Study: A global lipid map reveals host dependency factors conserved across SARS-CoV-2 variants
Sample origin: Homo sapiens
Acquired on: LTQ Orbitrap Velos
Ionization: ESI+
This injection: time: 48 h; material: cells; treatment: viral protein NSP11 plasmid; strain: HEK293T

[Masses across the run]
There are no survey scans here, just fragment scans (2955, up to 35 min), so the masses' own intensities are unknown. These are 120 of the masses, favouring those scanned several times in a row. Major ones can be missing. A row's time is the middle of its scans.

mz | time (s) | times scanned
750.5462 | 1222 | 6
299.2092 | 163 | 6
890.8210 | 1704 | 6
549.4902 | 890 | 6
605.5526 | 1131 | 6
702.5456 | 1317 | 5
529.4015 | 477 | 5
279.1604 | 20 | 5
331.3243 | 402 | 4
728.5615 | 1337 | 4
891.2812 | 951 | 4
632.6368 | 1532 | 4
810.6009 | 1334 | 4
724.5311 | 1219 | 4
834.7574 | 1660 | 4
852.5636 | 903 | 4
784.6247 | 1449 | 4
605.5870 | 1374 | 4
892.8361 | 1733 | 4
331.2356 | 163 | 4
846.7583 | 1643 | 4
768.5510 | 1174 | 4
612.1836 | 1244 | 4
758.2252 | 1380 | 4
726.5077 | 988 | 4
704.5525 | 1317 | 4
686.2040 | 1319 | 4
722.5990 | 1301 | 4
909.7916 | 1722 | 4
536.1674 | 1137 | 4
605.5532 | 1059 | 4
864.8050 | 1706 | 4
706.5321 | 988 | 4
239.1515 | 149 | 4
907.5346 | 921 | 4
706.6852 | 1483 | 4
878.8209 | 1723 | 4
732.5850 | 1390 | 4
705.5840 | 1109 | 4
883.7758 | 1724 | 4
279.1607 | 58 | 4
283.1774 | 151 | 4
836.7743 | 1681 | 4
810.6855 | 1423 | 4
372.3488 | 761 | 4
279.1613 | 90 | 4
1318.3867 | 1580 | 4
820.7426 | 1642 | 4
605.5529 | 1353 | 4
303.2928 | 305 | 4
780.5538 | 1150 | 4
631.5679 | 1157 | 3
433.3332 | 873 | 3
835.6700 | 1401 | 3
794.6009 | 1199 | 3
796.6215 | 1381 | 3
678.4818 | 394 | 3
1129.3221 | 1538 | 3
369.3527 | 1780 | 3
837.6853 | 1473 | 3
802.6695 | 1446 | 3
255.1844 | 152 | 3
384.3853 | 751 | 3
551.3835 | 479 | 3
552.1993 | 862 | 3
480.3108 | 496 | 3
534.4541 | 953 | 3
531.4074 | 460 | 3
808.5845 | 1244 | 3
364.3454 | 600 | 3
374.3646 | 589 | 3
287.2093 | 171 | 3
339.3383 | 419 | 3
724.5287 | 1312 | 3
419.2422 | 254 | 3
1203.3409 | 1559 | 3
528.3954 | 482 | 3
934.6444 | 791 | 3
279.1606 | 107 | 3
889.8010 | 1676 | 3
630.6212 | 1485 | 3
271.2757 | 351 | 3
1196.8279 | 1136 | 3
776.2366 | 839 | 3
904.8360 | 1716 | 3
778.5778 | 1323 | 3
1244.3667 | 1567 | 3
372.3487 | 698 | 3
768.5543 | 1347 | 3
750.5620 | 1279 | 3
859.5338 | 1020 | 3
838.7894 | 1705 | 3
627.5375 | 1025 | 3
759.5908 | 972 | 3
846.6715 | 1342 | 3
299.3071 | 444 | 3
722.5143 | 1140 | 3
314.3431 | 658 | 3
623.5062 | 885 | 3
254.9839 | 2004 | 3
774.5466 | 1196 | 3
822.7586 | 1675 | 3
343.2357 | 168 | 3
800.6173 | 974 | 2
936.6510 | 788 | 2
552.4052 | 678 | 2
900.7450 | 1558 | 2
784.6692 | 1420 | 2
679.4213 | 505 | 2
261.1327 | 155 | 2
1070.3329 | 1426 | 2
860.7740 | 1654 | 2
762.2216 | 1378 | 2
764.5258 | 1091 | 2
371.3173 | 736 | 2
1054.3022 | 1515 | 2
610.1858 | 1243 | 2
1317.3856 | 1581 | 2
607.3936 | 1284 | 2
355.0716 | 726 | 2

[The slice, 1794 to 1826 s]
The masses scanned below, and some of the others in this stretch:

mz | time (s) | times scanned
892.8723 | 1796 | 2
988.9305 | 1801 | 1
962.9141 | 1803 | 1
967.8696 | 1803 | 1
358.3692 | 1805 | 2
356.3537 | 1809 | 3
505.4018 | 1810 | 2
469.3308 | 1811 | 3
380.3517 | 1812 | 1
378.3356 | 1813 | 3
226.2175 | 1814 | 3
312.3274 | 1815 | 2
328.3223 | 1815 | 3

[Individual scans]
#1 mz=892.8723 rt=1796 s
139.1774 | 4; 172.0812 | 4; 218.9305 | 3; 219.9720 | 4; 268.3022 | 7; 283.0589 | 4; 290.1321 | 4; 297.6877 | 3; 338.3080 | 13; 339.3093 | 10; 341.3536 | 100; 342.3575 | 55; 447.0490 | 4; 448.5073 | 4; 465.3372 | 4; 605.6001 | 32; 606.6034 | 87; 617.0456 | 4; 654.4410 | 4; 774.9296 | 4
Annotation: Ion formula probably C57H114NO5+. A better scan would help confirm this.

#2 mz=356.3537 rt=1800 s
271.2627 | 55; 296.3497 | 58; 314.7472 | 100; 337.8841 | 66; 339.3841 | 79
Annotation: Ion formula C22H46NO2+; adduct and structure open.

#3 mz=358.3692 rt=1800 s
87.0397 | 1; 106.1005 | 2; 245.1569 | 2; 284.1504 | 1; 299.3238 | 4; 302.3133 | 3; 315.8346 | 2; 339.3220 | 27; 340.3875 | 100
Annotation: Ion formula probably C22H48NO2+.

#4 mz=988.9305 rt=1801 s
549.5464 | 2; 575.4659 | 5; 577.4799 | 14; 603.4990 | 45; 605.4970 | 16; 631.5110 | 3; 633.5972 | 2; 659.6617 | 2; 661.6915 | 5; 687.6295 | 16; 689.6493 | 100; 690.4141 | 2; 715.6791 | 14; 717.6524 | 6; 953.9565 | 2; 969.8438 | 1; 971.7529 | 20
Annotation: Ion formula probably C63H122NO6+.
Peaks: 661.6915 C45H89O2+; 687.6295 C45H83O4+; 689.6493 C45H85O4+

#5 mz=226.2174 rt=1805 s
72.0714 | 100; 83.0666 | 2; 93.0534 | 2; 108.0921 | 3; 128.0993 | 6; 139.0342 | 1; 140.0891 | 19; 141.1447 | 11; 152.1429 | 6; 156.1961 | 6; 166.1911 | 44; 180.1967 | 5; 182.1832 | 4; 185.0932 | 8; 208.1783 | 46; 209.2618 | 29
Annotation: Ion formula probably C14H28NO+. A better scan would help confirm this. Some main peaks are unassigned, so the spectrum may be mixed.

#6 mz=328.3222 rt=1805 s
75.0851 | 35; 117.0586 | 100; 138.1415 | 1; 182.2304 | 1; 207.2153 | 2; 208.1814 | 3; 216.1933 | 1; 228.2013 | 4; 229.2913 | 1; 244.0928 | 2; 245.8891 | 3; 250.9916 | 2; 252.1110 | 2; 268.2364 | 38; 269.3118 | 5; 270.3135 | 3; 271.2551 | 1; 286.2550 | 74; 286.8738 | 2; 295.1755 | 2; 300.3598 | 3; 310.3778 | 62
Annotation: Ion formula C20H42NO2+; adduct and structure open. Some main peaks are unassigned, so the spectrum may be mixed.

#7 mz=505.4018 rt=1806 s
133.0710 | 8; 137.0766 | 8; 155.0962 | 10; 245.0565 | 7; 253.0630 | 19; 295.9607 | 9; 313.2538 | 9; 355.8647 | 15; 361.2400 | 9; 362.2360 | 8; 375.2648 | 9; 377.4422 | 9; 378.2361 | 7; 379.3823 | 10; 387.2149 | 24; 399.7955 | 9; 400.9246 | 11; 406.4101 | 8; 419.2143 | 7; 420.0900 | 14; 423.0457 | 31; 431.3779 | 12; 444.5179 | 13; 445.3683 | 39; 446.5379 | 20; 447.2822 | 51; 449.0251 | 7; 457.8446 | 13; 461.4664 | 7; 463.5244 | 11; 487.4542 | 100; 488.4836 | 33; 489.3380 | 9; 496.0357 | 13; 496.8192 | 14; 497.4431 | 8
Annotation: Ion formula probably C30H53N2O4+. A better scan would help confirm this. Some main peaks are unassigned, so the spectrum may be mixed.

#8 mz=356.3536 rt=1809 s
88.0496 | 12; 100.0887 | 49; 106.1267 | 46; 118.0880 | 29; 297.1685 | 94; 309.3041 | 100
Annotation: Ion formula C22H46NO2+; adduct and structure open. Some main peaks are unassigned, so the spectrum may be mixed.

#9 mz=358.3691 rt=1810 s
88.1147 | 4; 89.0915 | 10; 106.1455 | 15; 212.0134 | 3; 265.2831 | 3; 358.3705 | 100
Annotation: Ion formula probably C22H48NO2+.

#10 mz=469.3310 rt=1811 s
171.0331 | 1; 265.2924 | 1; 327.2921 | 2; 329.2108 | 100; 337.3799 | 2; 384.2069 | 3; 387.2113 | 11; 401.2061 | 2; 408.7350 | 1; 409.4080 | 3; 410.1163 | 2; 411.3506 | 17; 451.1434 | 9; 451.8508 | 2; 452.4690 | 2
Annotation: C28H46NaO4+; most likely C28H46O4 as [M+Na]+. No structure assigned. Likely class: Benzene and substituted derivatives. A better scan would help confirm this.
Peaks: 329.2108 C19H30NaO3+

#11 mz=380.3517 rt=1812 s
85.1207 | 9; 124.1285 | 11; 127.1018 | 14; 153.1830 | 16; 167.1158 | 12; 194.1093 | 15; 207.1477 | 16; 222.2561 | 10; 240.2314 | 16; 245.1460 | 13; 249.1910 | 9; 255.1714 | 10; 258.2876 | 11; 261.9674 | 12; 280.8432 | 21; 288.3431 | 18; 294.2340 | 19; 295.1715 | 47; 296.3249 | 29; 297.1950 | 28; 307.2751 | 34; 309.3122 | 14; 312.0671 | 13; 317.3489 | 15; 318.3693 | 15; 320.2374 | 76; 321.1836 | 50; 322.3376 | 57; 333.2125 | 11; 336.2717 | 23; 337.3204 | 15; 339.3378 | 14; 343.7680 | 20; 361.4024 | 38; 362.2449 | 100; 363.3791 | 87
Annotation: Ion formula probably C22H47NNaO2+. This ion alone may not settle the call. Some main peaks are unassigned, so the spectrum may be mixed.

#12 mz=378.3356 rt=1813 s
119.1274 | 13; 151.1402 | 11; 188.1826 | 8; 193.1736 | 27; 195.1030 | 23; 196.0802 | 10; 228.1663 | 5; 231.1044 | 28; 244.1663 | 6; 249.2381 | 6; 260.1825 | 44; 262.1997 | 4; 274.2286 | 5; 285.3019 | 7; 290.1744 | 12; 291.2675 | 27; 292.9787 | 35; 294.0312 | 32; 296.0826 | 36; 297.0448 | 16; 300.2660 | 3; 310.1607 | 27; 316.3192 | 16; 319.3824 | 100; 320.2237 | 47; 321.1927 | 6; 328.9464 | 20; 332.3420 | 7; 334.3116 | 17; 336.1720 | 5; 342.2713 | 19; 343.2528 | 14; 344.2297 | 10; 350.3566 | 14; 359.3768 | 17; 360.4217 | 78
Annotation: Ion formula probably C22H45NNaO2+. This ion alone may not settle the call. Some main peaks are unassigned, so the spectrum may be mixed.

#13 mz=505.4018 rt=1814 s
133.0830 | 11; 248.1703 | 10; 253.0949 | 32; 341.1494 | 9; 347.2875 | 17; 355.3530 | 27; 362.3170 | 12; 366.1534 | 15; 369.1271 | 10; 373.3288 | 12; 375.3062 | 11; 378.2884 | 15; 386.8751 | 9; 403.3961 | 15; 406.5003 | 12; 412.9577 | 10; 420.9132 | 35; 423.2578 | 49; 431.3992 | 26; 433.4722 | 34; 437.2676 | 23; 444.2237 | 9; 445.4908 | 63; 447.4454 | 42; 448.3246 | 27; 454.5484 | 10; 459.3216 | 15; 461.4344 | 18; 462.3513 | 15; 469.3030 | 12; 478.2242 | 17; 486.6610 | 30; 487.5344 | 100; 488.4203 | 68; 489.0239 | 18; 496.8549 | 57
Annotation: Ion formula probably C30H53N2O4+. A better scan would help confirm this. Some main peaks are unassigned, so the spectrum may be mixed.

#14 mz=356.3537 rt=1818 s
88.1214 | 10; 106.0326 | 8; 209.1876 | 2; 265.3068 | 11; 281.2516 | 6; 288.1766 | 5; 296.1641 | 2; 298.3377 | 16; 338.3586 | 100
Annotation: Ion formula C22H46NO2+; adduct and structure open. Some main peaks are unassigned, so the spectrum may be mixed.

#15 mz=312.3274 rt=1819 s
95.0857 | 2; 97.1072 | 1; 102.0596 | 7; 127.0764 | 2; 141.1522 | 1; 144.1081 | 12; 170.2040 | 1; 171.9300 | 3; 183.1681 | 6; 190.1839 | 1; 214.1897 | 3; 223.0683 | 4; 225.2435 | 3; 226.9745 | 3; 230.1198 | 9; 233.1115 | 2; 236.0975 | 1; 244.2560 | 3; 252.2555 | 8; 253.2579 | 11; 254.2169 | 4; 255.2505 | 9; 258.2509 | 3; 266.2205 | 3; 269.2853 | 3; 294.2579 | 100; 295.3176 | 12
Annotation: Ion formula probably C20H42NO+. This ion alone may not settle the call. Some main peaks are unassigned, so the spectrum may be mixed.

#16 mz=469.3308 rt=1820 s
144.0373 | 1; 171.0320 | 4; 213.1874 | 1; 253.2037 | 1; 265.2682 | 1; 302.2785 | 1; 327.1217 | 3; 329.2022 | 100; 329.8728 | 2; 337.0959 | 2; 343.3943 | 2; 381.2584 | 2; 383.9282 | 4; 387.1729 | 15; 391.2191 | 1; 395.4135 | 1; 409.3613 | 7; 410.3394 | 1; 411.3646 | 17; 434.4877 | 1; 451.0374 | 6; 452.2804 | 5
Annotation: Ion formula probably C28H46NaO4+. A better scan would help confirm this. Some main peaks are unassigned, so the spectrum may be mixed.

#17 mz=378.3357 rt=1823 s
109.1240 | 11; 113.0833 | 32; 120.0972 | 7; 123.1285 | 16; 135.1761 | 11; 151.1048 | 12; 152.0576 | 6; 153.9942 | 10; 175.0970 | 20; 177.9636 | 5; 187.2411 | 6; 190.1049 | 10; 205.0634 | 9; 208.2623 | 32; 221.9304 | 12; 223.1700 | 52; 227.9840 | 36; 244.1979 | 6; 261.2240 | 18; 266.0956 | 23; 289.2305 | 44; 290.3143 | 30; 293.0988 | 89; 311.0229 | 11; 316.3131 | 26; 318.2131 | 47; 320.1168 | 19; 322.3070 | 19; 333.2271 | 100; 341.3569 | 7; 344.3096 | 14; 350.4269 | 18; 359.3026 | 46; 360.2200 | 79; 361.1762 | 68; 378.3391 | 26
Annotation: Ion formula C22H45NNaO2+; adduct and structure open. This ion alone may not settle the call. Some main peaks are unassigned, so the spectrum may be mixed.

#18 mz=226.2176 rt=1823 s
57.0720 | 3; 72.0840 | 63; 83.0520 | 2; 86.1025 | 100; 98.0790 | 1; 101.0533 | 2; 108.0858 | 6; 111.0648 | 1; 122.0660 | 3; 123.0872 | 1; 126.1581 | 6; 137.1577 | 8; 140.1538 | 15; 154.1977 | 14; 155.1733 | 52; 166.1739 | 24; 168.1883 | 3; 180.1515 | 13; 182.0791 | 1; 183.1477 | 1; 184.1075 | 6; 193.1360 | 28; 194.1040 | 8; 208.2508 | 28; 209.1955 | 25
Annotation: Ion formula probably C14H28NO+. Some main peaks are unassigned, so the spectrum may be mixed.

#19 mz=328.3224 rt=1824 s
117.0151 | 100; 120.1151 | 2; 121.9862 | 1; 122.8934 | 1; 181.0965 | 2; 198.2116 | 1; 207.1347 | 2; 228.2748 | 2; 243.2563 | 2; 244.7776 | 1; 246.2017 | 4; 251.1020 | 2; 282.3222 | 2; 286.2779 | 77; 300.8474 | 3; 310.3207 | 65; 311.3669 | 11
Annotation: Ion formula probably C20H42NO2+. A better scan would help confirm this. Some main peaks are unassigned, so the spectrum may be mixed.

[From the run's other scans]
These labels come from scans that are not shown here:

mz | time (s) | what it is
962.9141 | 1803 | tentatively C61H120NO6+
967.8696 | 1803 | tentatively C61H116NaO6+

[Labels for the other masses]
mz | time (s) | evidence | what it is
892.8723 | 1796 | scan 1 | tentatively C57H114NO5+
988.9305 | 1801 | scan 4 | tentatively C63H122NO6+
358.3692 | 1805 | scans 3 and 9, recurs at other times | tentatively C22H48NO2+ (perhaps background, or a peak's tail)
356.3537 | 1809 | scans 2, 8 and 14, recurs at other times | probably C22H46NO2+ (perhaps background, or a peak's tail)
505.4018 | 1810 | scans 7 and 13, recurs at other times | tentatively C30H53N2O4+ (the spectrum may be mixed) (perhaps background, or a peak's tail)
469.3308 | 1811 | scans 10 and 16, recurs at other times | probably C28H46O4 [M+Na]+ (perhaps background, or a peak's tail)
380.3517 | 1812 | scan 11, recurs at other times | tentatively C22H47NNaO2+ (the spectrum may be mixed) (perhaps background, or a peak's tail)
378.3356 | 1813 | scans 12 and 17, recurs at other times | tentatively C22H45NNaO2+ (the spectrum may be mixed) (perhaps background, or a peak's tail)
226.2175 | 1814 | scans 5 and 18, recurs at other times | tentatively C14H28NO+ (the spectrum may be mixed) (perhaps background, or a peak's tail)
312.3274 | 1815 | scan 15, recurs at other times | tentatively C20H42NO+ (the spectrum may be mixed) (perhaps background, or a peak's tail)
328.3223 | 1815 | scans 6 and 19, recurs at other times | probably C20H42NO2+ (the spectrum may be mixed) (perhaps background, or a peak's tail)